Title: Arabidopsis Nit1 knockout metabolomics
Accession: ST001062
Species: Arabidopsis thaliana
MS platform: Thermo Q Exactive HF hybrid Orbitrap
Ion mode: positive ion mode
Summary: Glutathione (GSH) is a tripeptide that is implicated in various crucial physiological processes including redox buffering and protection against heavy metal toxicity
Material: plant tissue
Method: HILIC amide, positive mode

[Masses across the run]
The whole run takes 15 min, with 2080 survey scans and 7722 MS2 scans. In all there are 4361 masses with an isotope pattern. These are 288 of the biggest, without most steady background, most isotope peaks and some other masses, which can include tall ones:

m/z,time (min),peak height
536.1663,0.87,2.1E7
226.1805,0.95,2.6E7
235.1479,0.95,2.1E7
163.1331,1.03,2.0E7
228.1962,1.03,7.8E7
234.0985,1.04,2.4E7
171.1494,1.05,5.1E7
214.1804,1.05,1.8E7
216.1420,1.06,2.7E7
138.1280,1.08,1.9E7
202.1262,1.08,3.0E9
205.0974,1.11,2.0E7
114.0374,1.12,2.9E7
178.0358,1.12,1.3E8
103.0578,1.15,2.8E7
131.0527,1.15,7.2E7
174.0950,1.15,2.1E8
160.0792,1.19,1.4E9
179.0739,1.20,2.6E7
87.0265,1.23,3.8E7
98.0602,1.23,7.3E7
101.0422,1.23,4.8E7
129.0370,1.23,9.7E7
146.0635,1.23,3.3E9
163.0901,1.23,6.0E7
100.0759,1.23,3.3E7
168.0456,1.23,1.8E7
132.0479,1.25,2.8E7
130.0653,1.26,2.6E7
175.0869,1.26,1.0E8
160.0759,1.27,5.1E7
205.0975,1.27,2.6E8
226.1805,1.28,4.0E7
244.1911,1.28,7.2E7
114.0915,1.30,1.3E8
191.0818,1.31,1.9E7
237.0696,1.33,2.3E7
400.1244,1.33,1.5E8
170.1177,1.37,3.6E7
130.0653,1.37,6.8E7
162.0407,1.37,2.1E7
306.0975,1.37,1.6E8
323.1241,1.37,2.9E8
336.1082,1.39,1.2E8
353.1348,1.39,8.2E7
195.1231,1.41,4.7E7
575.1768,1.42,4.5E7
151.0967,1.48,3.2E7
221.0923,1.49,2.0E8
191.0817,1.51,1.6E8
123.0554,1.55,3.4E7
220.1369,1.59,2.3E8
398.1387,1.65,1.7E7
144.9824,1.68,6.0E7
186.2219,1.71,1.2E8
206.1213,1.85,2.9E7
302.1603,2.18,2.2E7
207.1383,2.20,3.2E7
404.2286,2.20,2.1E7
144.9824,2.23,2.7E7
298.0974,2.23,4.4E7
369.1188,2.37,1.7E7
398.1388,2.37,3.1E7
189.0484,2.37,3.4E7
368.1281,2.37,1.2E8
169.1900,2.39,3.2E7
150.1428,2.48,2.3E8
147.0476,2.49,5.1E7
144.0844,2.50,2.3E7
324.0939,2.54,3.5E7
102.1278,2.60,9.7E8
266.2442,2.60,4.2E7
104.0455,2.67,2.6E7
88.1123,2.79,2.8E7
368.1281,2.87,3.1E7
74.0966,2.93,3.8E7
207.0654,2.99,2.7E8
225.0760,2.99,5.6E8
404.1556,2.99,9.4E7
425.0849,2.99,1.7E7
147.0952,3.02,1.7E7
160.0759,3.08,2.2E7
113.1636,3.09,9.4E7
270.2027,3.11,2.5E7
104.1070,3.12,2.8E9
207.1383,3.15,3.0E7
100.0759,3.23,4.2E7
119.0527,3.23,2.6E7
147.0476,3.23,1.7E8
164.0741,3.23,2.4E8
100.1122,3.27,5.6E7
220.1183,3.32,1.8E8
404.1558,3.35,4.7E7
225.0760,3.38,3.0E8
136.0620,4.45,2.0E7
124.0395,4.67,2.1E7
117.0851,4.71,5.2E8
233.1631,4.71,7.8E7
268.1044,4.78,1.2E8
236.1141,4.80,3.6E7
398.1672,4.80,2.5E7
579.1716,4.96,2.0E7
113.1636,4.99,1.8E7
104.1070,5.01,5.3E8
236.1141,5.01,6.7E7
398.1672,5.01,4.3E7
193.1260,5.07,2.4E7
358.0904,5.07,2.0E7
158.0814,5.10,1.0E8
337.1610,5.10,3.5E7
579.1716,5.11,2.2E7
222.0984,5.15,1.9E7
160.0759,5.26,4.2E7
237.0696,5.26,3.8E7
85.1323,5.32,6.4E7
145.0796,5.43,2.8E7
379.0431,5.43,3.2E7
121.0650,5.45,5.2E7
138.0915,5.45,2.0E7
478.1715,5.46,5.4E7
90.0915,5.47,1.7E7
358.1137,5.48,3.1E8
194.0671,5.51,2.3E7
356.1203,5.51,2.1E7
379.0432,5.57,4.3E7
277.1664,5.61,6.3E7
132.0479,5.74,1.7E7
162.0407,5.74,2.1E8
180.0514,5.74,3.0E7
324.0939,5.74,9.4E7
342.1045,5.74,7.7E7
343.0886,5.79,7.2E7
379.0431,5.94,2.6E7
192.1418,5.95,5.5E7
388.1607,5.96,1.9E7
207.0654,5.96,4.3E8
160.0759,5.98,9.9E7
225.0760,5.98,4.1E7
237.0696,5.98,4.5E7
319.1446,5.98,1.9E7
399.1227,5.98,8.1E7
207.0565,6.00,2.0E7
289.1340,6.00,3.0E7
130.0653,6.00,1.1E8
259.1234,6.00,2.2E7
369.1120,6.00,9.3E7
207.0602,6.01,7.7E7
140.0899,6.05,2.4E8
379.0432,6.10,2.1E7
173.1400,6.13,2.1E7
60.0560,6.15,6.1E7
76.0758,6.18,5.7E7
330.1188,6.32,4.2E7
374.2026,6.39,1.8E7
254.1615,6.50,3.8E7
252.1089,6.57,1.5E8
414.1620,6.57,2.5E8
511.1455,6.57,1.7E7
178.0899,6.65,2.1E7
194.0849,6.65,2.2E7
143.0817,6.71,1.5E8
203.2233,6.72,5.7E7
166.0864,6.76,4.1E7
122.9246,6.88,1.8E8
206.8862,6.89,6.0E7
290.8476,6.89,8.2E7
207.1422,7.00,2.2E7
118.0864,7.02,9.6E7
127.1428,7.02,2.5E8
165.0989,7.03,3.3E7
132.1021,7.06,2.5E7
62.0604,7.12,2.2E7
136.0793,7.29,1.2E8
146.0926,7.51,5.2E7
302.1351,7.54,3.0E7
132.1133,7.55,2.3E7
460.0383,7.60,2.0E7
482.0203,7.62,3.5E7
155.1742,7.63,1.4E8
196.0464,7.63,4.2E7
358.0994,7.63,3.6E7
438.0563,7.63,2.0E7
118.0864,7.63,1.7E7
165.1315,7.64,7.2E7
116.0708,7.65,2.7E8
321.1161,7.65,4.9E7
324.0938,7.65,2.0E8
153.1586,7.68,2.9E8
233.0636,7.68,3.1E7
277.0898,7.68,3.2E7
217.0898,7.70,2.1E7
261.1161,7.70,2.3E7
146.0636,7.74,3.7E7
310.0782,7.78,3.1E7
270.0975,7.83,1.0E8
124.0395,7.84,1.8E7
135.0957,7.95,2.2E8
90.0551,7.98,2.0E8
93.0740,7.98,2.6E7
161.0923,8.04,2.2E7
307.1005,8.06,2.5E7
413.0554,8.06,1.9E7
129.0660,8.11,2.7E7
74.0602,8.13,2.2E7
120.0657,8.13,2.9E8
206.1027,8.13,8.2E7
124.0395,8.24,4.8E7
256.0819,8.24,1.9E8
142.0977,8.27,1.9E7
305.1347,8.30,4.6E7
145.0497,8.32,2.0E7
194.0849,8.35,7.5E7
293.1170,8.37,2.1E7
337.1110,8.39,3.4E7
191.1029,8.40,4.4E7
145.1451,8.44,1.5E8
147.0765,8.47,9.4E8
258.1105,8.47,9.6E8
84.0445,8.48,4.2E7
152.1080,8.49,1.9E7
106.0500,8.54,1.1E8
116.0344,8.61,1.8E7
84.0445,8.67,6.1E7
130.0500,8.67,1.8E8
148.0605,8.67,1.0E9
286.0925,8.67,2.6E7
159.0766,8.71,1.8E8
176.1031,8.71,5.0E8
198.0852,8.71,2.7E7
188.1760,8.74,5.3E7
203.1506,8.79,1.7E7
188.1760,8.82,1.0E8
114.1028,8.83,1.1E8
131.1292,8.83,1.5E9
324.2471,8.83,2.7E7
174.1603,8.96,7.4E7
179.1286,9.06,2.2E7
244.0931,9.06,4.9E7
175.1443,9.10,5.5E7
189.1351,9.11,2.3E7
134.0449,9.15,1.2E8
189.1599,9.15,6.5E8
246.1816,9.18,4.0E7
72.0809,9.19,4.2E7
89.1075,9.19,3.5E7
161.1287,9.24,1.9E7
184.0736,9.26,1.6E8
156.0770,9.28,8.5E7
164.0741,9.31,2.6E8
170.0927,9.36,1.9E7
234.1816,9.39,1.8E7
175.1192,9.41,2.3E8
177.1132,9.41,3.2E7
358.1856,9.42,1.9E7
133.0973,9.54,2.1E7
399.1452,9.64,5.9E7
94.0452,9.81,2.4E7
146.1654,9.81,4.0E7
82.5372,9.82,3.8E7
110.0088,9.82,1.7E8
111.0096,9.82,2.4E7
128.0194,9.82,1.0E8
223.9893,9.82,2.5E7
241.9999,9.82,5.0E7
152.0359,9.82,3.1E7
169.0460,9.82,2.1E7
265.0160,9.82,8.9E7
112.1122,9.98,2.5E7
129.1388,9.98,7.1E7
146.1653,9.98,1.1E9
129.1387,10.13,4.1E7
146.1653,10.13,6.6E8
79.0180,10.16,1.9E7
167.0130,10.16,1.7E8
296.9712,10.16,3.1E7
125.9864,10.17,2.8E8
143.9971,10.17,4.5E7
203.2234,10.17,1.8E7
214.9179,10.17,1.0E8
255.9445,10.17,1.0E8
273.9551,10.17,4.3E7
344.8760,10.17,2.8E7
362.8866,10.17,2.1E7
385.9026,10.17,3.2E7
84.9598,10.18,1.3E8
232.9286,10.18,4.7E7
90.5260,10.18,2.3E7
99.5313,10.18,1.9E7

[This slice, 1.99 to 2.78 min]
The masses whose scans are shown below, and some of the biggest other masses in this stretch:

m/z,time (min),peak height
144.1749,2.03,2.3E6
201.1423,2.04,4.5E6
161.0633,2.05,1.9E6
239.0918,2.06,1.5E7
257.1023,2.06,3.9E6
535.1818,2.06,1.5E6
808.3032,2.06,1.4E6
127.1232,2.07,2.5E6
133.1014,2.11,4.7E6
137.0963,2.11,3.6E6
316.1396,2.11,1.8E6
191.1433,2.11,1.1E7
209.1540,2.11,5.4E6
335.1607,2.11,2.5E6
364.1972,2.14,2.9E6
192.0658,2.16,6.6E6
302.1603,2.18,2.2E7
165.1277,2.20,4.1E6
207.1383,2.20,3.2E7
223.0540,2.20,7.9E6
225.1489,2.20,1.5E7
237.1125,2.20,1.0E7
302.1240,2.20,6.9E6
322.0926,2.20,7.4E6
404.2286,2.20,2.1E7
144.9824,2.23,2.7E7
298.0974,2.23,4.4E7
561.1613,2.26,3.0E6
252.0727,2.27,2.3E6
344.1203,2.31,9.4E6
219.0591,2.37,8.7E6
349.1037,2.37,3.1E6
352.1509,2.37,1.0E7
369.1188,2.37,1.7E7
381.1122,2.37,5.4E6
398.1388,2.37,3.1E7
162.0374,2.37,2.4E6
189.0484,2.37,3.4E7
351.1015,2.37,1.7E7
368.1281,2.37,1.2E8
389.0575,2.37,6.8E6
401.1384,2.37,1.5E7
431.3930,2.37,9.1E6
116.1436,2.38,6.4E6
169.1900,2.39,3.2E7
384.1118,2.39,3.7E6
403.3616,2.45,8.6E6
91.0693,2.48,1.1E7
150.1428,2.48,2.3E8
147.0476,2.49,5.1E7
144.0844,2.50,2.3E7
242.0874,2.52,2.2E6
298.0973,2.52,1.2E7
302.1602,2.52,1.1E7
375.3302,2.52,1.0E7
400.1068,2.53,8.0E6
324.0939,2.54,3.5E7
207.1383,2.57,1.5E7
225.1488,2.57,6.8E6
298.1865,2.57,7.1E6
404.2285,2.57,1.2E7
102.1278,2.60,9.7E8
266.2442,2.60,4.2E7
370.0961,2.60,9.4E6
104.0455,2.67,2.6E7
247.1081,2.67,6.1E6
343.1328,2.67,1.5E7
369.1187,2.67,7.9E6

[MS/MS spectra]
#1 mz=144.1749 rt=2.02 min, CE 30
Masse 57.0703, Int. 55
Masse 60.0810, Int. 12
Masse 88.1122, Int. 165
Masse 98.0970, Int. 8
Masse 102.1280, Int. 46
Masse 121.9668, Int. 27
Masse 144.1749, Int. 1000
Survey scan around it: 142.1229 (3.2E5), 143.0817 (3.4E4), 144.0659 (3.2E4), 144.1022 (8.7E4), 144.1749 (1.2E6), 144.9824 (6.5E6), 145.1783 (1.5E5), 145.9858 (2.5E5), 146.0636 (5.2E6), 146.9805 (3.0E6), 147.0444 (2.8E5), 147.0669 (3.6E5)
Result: Composition C9H22N+; not identified further.
Annotated peaks:
144.1749 = precursor
102.1280 = C6H16N+
88.1122 = C5H14N+
60.0810 = C3H10N+
57.0703 = C4H9+

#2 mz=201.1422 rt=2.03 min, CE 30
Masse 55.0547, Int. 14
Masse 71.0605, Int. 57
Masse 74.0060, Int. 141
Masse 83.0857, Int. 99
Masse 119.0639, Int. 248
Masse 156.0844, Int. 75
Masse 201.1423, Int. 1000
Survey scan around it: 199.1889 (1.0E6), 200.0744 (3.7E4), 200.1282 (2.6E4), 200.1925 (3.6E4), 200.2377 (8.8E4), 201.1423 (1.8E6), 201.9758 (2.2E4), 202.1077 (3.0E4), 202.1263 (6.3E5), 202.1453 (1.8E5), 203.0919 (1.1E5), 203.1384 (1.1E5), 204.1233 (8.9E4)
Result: C10H21N2S+; most likely C10H20N2S as [M+H]+. No structure assigned.
Structure candidates for C10H20N2S [M+H]+, most likely first:
CSC(=NC1CCCCC1)N(C)C (in silico) (0.20)
something else (0.80)
Annotated peaks:
201.1423 = precursor
156.0844 = C8H14NS+
119.0639 = C4H11N2S+
83.0857 = C6H11+
74.0060 = C2H4NS+
71.0605 = C3H7N2+
55.0547 = C4H7+

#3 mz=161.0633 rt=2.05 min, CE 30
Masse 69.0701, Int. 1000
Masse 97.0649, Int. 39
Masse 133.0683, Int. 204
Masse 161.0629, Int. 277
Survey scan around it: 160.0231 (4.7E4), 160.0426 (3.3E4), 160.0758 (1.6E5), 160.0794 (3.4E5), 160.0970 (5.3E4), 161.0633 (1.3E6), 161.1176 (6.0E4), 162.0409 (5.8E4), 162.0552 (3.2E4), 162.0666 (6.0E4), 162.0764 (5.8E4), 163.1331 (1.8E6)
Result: Best ion formula, uncertain: C7H13O2S+.
Annotated peaks:
161.0629 = precursor
133.0683 = C6H13OS+
69.0701 = C5H9+

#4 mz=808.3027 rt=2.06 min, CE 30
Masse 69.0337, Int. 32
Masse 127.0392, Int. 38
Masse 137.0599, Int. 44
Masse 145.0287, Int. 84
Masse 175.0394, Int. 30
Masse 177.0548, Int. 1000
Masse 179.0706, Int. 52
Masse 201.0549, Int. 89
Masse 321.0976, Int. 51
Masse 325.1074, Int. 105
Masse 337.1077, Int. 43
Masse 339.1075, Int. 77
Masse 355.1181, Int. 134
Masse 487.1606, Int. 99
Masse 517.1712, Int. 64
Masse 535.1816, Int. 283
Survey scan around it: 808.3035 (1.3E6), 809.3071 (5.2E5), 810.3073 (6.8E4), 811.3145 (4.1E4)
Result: C38H50NO18+; most likely C38H46O18 as [M+NH4]+. No structure assigned.
Annotated peaks:
535.1816 = C26H31O12+
517.1712 = C26H29O11+
487.1606 = C25H27O10+
355.1181 = C20H19O6+
339.1075 = C16H19O8+
337.1077 = C20H17O5+
325.1074 = C19H17O5+
321.0976 = C16H17O7+
201.0549 = C12H9O3+
179.0706 = C10H11O3+
177.0548 = C10H9O3+
145.0287 = C9H5O2+
137.0599 = C8H9O2+

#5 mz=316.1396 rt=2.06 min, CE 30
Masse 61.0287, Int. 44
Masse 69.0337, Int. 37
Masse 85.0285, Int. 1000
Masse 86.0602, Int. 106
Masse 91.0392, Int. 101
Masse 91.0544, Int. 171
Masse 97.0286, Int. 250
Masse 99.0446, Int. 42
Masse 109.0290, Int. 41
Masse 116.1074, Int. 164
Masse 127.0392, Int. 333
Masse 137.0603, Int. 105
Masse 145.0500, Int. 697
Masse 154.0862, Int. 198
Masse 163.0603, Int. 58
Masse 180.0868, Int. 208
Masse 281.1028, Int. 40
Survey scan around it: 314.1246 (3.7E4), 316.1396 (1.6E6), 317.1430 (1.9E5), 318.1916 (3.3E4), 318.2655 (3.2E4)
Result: Composition C14H22NO7+; not identified further.
Annotated peaks:
180.0868 = C6H14NO5+
163.0603 = C6H11O5+
154.0862 = C8H12NO2+
145.0500 = C6H9O4+
137.0603 = C8H9O2+
127.0392 = C6H7O3+
109.0290 = C6H5O2+
99.0446 = C5H7O2+
97.0286 = C5H5O2+
91.0544 = C7H7+
91.0392 = C3H7O3+
85.0285 = C4H5O2+
61.0287 = C2H5O2+

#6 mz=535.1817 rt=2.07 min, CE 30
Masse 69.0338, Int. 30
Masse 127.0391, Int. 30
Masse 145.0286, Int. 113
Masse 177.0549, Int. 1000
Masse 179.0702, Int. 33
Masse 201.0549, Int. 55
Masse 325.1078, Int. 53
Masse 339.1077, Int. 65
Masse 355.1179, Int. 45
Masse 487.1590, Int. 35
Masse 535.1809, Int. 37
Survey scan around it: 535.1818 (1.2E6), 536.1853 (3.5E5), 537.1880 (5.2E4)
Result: Comes out with scan 4, whose fragments include this mass, so it may be a piece broken off in the ion source. Without that clue: Composition C26H31O12+; not identified further.
Annotated peaks:
535.1809 = precursor
355.1179 = C20H19O6+
339.1077 = C16H19O8+
325.1078 = C19H17O5+
201.0549 = C12H9O3+
177.0549 = C10H9O3+
145.0286 = C9H5O2+

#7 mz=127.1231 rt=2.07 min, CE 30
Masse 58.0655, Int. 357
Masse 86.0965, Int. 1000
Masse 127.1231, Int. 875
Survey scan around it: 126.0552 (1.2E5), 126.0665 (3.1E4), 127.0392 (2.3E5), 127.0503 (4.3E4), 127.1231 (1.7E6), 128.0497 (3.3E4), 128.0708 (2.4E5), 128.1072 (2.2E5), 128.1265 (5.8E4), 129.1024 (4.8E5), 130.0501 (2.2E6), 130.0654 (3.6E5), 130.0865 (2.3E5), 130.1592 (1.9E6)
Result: Composition C7H15N2+; not identified further.
Annotated peaks:
127.1231 = precursor
86.0965 = C5H12N+
58.0655 = C3H8N+

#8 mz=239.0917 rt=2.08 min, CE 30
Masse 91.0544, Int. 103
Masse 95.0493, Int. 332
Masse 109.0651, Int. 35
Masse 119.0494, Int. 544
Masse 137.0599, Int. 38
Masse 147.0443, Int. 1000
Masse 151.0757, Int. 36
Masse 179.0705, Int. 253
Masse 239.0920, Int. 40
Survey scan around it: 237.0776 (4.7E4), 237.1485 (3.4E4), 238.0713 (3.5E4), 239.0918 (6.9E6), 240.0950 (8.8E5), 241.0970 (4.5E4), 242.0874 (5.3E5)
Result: Composition C12H15O5+; not identified further.
Annotated peaks:
239.0920 = precursor
179.0705 = C10H11O3+
147.0443 = C9H7O2+
119.0494 = C8H7O+
95.0493 = C6H7O+
91.0544 = C7H7+

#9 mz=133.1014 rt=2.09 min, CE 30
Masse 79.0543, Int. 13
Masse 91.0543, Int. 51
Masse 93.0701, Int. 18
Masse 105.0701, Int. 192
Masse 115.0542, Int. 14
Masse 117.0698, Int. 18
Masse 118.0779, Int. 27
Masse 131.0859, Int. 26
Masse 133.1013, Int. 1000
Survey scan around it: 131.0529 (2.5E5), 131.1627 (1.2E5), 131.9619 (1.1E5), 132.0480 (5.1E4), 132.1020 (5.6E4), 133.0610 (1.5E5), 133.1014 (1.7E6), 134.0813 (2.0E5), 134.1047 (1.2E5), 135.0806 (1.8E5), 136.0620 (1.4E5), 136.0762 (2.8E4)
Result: Composition C10H13+; not identified further.
Annotated peaks:
133.1013 = precursor
118.0779 = C9H10+•
117.0698 = C9H9+
105.0701 = C8H9+
93.0701 = C7H9+
91.0543 = C7H7+
79.0543 = C6H7+

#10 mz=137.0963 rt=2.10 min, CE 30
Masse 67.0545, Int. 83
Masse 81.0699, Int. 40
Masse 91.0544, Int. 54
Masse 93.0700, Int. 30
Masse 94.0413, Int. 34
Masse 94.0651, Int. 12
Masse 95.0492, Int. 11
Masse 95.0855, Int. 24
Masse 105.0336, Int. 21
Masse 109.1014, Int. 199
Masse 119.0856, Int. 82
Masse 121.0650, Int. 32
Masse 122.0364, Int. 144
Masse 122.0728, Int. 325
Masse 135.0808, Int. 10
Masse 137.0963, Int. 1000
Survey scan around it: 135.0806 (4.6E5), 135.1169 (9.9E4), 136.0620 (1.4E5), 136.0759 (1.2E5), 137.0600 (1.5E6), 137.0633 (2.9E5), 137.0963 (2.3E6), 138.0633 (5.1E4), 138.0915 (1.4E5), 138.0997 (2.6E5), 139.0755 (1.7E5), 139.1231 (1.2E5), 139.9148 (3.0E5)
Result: Composition C9H13O+; not identified further.
Annotated peaks:
137.0963 = precursor
122.0728 = C8H10O+•
121.0650 = C8H9O+
119.0856 = C9H11+
109.1014 = C8H13+
95.0855 = C7H11+
94.0413 = C6H6O+•
93.0700 = C7H9+
91.0544 = C7H7+
81.0699 = C6H9+
67.0545 = C5H7+

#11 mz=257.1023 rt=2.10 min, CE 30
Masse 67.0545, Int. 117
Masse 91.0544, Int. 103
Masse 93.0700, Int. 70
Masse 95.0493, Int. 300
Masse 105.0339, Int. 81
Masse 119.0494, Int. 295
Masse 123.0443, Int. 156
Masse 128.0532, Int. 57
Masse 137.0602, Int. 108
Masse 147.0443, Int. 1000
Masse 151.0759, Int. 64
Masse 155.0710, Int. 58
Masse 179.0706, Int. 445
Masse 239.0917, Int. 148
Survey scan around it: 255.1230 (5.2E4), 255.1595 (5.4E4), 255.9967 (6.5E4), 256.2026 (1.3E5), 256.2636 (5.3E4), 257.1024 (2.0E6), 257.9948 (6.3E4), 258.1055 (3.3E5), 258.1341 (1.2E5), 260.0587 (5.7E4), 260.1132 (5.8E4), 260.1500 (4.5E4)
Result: C12H17O6+; most likely C12H16O6 as [M+H]+. No structure assigned.
Annotated peaks:
239.0917 = C12H15O5+
179.0706 = C10H11O3+
155.0710 = C8H11O3+
151.0759 = C9H11O2+
147.0443 = C9H7O2+
137.0602 = C8H9O2+
123.0443 = C7H7O2+
119.0494 = C8H7O+
105.0339 = C7H5O+
95.0493 = C6H7O+
93.0700 = C7H9+
91.0544 = C7H7+
67.0545 = C5H7+

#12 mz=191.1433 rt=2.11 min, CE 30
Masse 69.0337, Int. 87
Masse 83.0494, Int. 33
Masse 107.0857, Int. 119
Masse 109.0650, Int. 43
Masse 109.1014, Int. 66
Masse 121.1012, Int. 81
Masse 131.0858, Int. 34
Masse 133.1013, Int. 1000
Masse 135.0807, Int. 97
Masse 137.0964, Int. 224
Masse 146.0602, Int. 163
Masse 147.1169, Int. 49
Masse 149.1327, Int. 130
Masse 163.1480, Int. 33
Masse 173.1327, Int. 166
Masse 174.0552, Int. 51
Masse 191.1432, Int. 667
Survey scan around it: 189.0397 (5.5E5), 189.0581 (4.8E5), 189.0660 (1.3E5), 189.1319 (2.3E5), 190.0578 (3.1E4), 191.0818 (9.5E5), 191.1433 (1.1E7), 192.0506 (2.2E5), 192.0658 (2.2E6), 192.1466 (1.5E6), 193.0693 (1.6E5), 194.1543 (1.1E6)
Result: Composition C13H19O+; not identified further.
Annotated peaks:
191.1432 = precursor
173.1327 = C13H17+
149.1327 = C11H17+
147.1169 = C11H15+
137.0964 = C9H13O+
135.0807 = C9H11O+
133.1013 = C10H13+
121.1012 = C9H13+
109.1014 = C8H13+
109.0650 = C7H9O+
107.0857 = C8H11+
69.0337 = C4H5O+

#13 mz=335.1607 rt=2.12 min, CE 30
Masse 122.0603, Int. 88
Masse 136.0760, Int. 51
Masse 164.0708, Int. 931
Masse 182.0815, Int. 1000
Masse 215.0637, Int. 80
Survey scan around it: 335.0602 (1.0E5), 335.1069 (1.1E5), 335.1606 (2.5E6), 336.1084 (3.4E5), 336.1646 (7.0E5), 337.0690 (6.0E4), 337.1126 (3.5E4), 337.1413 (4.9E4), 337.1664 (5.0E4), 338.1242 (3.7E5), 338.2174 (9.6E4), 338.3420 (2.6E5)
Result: Composition C17H23N2O5+; not identified further.
Structure candidates for C17H22N2O5 [M+H]+, most likely first:
CC(=O)c1c(C)[nH]c(C(=O)N2CC3COCCC3(C(=O)O)C2)c1C (0.34)
something else (0.66)
Annotated peaks:
182.0815 = C9H12NO3+
164.0708 = C9H10NO2+
136.0760 = C8H10NO+
122.0603 = C7H8NO+

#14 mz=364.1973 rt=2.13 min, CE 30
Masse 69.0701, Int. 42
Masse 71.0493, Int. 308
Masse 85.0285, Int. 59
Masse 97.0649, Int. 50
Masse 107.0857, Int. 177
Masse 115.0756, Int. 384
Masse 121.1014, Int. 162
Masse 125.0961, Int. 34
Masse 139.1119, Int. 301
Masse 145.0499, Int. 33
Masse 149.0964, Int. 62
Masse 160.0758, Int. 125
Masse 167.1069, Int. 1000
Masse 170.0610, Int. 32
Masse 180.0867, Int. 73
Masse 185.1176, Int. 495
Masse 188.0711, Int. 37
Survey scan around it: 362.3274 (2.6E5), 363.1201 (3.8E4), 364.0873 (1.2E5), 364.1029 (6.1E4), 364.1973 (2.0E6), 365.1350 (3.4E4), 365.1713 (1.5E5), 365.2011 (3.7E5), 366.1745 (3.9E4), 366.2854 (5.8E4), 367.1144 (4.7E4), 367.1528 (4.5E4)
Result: C16H30NO8+; most likely C16H26O8 as [M+NH4]+. No structure assigned.
Annotated peaks:
185.1176 = C10H17O3+
180.0867 = C6H14NO5+
167.1069 = C10H15O2+
160.0758 = C10H10NO+
149.0964 = C10H13O+
139.1119 = C9H15O+
121.1014 = C9H13+
115.0756 = C6H11O2+
107.0857 = C8H11+
97.0649 = C6H9O+
85.0285 = C4H5O2+
71.0493 = C4H7O+
69.0701 = C5H9+

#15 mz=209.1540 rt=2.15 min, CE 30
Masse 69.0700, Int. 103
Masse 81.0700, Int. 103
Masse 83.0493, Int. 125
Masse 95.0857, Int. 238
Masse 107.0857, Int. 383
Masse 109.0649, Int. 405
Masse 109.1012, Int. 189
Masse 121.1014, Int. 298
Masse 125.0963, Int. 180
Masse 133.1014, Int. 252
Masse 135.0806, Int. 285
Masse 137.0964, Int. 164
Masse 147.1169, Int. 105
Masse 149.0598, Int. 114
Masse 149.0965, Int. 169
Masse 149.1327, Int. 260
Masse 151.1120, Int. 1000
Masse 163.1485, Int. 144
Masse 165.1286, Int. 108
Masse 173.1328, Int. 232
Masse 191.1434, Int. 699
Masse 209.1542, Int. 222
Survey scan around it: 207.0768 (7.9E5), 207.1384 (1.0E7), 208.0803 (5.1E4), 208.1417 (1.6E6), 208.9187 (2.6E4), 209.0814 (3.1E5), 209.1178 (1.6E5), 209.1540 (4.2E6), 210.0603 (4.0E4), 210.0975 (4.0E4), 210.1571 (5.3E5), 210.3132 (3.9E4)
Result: Composition C13H21O2+; not identified further.
Annotated peaks:
209.1542 = precursor
191.1434 = C13H19O+
173.1328 = C13H17+
165.1286 = C11H17O+
163.1485 = C12H19+
151.1120 = C10H15O+
149.1327 = C11H17+
149.0965 = C10H13O+
147.1169 = C11H15+
137.0964 = C9H13O+
135.0806 = C9H11O+
133.1014 = C10H13+
125.0963 = C8H13O+
121.1014 = C9H13+
109.1012 = C8H13+
109.0649 = C7H9O+
107.0857 = C8H11+
95.0857 = C7H11+
83.0493 = C5H7O+
81.0700 = C6H9+
69.0700 = C5H9+

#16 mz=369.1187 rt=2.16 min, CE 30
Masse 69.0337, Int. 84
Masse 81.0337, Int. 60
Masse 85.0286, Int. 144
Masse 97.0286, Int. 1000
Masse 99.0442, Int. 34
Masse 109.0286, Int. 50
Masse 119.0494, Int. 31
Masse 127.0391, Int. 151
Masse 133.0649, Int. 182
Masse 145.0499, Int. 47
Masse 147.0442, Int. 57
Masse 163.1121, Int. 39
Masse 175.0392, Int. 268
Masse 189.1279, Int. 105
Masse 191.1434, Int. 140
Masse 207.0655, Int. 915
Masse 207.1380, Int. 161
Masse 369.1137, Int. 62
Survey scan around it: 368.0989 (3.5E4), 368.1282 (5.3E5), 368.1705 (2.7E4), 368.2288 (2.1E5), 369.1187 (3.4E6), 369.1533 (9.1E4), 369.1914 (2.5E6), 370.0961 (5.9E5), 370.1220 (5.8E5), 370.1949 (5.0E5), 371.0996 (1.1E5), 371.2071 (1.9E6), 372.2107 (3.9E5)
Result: Composition C17H21O9+; not identified further.
Annotated peaks:
207.1380 = C13H19O2+
207.0655 = C11H11O4+
191.1434 = C13H19O+
189.1279 = C13H17O+
175.0392 = C10H7O3+
147.0442 = C9H7O2+
145.0499 = C6H9O4+
133.0649 = C9H9O+
127.0391 = C6H7O3+
109.0286 = C6H5O2+
97.0286 = C5H5O2+
85.0286 = C4H5O2+
81.0337 = C5H5O+
69.0337 = C4H5O+

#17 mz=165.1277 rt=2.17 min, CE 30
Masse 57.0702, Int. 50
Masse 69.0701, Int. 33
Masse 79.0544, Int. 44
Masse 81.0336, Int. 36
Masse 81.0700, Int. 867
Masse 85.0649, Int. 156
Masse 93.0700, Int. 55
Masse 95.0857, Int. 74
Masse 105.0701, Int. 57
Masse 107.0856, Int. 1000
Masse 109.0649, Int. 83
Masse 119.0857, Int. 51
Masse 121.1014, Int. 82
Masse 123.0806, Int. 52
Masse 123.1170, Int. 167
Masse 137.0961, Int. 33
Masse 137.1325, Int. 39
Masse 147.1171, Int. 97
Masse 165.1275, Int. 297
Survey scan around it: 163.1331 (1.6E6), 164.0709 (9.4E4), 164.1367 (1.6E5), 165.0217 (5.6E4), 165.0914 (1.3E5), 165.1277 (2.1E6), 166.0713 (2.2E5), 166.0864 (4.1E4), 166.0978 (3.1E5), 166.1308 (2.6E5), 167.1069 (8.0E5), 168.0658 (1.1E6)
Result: Composition C11H17O+; not identified further.
Annotated peaks:
165.1275 = precursor
147.1171 = C11H15+
123.1170 = C9H15+
123.0806 = C8H11O+
121.1014 = C9H13+
119.0857 = C9H11+
109.0649 = C7H9O+
107.0856 = C8H11+
105.0701 = C8H9+
95.0857 = C7H11+
93.0700 = C7H9+
85.0649 = C5H9O+
81.0700 = C6H9+
79.0544 = C6H7+
57.0702 = C4H9+

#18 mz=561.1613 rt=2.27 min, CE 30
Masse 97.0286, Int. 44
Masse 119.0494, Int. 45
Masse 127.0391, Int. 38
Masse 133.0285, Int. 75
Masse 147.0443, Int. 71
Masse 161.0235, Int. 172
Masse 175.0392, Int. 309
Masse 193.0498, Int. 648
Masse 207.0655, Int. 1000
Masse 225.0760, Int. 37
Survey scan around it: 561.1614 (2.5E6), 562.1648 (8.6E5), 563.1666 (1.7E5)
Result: Composition C27H29O13+; not identified further.
Annotated peaks:
207.0655 = C11H11O4+
193.0498 = C10H9O4+
175.0392 = C10H7O3+
161.0235 = C9H5O3+
147.0443 = C9H7O2+
133.0285 = C8H5O2+
119.0494 = C8H7O+
97.0286 = C5H5O2+

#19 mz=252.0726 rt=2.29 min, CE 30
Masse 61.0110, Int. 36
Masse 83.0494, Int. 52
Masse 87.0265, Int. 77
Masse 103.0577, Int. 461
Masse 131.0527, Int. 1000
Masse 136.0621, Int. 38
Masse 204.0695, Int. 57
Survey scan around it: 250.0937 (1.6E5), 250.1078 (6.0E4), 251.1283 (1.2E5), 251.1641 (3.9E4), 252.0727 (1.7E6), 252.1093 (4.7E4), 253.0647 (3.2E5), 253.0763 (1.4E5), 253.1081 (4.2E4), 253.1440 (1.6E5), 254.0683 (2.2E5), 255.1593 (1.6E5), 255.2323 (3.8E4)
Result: Composition C9H18NO3S2+; not identified further.
Annotated peaks:
204.0695 = C8H14NO3S+
131.0527 = C6H11OS+
103.0577 = C5H11S+
87.0265 = C4H7S+
83.0494 = C5H7O+

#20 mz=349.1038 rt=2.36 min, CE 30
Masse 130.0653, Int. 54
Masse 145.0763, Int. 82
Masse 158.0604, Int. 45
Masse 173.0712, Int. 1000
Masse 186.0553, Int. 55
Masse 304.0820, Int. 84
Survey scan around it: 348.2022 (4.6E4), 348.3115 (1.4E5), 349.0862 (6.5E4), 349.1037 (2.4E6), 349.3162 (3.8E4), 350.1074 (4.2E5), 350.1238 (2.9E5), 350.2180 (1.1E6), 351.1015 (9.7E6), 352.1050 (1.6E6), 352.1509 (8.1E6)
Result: Best ion formula, uncertain: C16H17N2O7+.
Annotated peaks:
304.0820 = C15H14NO6+
186.0553 = C11H8NO2+
173.0712 = C10H9N2O+
158.0604 = C10H8NO+
145.0763 = C9H9N2+
130.0653 = C9H8N+

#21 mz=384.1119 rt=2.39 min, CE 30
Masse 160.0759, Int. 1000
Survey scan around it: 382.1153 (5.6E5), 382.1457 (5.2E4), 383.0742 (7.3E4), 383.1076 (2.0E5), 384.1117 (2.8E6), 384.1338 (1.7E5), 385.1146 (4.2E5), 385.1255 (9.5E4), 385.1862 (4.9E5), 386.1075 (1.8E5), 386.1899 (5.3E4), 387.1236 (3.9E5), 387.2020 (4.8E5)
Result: C17H22NO7S+; most likely C17H21NO7S as [M+H]+. No structure assigned.
Annotated peaks:
160.0759 = C10H10NO+

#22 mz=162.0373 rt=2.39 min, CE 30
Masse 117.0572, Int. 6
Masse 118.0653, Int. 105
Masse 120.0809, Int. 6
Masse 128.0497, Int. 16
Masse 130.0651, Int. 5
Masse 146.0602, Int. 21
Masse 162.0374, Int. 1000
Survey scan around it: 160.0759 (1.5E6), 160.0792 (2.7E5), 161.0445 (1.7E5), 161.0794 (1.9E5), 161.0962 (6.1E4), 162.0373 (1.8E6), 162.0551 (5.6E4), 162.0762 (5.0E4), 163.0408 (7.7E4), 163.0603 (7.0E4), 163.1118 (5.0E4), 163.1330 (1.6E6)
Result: Composition C9H8NS+; not identified further.
Annotated peaks:
162.0374 = precursor
130.0651 = C9H8N+
128.0497 = C9H6N+
118.0653 = C8H8N+

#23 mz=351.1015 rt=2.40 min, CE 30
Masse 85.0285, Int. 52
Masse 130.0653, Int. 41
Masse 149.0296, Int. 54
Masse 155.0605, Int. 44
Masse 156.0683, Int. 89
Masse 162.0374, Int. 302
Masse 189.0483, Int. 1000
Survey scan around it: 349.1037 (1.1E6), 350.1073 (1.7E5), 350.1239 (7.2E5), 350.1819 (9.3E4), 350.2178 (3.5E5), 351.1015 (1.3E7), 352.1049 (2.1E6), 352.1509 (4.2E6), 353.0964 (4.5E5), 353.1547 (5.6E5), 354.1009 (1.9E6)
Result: C16H19N2O5S+; most likely C16H18N2O5S as [M+H]+. No structure assigned.
Annotated peaks:
189.0483 = C10H9N2S+
162.0374 = C9H8NS+
155.0605 = C10H7N2+
130.0653 = C9H8N+
85.0285 = C4H5O2+

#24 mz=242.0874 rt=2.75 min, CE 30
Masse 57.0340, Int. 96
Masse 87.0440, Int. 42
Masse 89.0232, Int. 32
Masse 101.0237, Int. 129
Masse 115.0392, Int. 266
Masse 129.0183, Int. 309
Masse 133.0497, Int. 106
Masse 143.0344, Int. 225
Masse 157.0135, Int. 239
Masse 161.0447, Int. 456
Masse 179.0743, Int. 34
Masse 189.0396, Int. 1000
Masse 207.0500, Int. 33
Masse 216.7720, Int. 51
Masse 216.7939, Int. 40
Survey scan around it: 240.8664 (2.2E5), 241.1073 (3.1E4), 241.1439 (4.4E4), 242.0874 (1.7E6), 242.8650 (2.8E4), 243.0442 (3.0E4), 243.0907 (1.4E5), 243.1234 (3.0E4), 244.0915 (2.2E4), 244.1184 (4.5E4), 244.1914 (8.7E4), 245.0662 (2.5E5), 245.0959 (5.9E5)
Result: C7H16NO8+; most likely C7H12O8 as [M+NH4]+. No structure assigned.
Structure candidates for C7H12O8 [M+NH4]+, most likely first:
2,3,5-trihydroxy-4-methoxyhexanedioic acid, COC(C(O)C(=O)O)C(O)C(O)C(=O)O (0.07)
3,4,5,6-tetrahydroxy-4-methoxyoxane-2-carboxylic acid, COC1(O)C(O)C(O)OC(C(=O)O)C1O (0.04)
3,4,5,6-tetrahydroxy-3-methoxyoxane-2-carboxylic acid, COC1(O)C(C(=O)O)OC(O)C(O)C1O (0.04)
2,3,4-trihydroxy-5-methoxyhexanedioic acid, COC(C(=O)O)C(O)C(O)C(O)C(=O)O (in silico) (0.03)
something else (0.82)
Annotated peaks:
189.0396 = C7H9O6+
161.0447 = C6H9O5+
157.0135 = C6H5O5+
143.0344 = C6H7O4+
133.0497 = C5H9O4+
129.0183 = C5H5O4+
115.0392 = C5H7O3+
101.0237 = C4H5O3+
87.0440 = C4H7O2+
57.0340 = C3H5O+

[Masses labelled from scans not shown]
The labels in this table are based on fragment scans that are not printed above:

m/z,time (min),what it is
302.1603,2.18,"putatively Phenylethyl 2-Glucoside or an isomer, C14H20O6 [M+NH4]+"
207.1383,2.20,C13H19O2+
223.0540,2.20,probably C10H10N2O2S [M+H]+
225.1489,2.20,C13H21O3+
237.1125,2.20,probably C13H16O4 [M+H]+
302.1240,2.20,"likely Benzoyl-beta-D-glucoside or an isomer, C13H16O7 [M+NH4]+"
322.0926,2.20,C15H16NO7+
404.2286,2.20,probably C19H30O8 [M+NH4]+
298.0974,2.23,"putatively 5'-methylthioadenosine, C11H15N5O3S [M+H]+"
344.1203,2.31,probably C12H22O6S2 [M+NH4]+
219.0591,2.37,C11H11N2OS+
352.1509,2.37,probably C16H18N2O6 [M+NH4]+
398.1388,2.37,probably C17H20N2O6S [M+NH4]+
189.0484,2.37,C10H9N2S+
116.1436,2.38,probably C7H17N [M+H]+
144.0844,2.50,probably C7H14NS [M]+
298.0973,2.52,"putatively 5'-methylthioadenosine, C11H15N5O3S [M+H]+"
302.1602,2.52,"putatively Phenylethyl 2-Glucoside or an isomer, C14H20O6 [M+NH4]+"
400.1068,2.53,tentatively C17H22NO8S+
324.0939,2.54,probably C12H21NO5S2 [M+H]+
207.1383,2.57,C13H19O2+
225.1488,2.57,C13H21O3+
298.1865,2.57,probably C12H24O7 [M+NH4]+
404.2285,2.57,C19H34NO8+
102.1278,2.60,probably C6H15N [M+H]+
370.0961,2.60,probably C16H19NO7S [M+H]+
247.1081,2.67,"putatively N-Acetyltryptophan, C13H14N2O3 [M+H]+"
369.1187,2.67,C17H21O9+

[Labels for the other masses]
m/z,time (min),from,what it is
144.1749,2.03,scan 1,C9H22N+
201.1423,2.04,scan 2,probably C10H20N2S [M+H]+
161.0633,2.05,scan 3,tentatively C7H13O2S+
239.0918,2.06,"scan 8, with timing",probably [M+H-H2O]+ of the molecule that gives 257.1023 (C12H16O6)
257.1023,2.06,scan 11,probably C12H16O6 [M+H]+
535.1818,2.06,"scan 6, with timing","C26H31O12+, probably an in-source fragment of the molecule that gives 808.3032 (C38H46O18)"
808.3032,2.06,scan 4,probably C38H46O18 [M+NH4]+
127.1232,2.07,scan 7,C7H15N2+
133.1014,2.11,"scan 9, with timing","C10H13+, probably an in-source fragment of the molecule that gives 209.1540 (C13H21O2+)"
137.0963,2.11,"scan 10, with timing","C9H13O+, probably an in-source fragment of the molecule that gives 209.1540 (C13H21O2+)"
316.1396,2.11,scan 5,C14H22NO7+
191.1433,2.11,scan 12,C13H19O+
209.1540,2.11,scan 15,C13H21O2+
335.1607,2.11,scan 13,C17H23N2O5+
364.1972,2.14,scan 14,probably C16H26O8 [M+NH4]+
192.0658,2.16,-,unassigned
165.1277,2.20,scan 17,C11H17O+
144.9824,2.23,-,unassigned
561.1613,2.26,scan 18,C27H29O13+
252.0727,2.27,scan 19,C9H18NO3S2+
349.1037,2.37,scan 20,tentatively C16H17N2O7+
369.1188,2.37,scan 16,C17H21O9+
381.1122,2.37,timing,probably [M+H]+ of the molecule that gives 398.1388 (C17H20N2O6S)
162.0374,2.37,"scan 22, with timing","C9H8NS+, probably an in-source fragment of the molecule that gives 351.1015 (C16H18N2O5S)"
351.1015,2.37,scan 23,probably C16H18N2O5S [M+H]+
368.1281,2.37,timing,probably [M+NH4]+ of the molecule that gives 351.1015 (C16H18N2O5S)
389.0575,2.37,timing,probably [M+K]+ of the molecule that gives 351.1015 (C16H18N2O5S)
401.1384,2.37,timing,probably [M+NH4]+ of the molecule that gives 384.1118 (C17H21NO7S)
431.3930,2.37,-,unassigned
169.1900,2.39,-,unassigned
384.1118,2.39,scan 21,probably C17H21NO7S [M+H]+
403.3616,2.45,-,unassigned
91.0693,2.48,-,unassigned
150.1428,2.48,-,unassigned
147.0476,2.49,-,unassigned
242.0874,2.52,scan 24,probably C7H12O8 [M+NH4]+
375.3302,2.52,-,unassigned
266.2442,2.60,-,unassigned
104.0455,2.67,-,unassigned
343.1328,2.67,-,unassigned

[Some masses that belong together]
- At 2.06 min, 2 masses probably come from one molecule, C12H16O6: 257.1023 [M+H]+ and 239.0918 [M+H-H2O]+.
- At 2.06 min, 2 masses probably come from one molecule, C38H46O18: 808.3032 [M+NH4]+ and 535.1818 fragment.
- At 2.37 min, 2 masses probably come from one molecule, C17H20N2O6S: 398.1388 [M+NH4]+ and 381.1122 [M+H]+.
- At 2.37 min, 4 masses probably come from one molecule, C16H18N2O5S: 351.1015 [M+H]+, 368.1281 [M+NH4]+, 389.0575 [M+K]+ and 162.0374 fragment.
- At 2.39 min, 2 masses probably come from one molecule, C17H21NO7S: 384.1118 [M+H]+ and 401.1384 [M+NH4]+.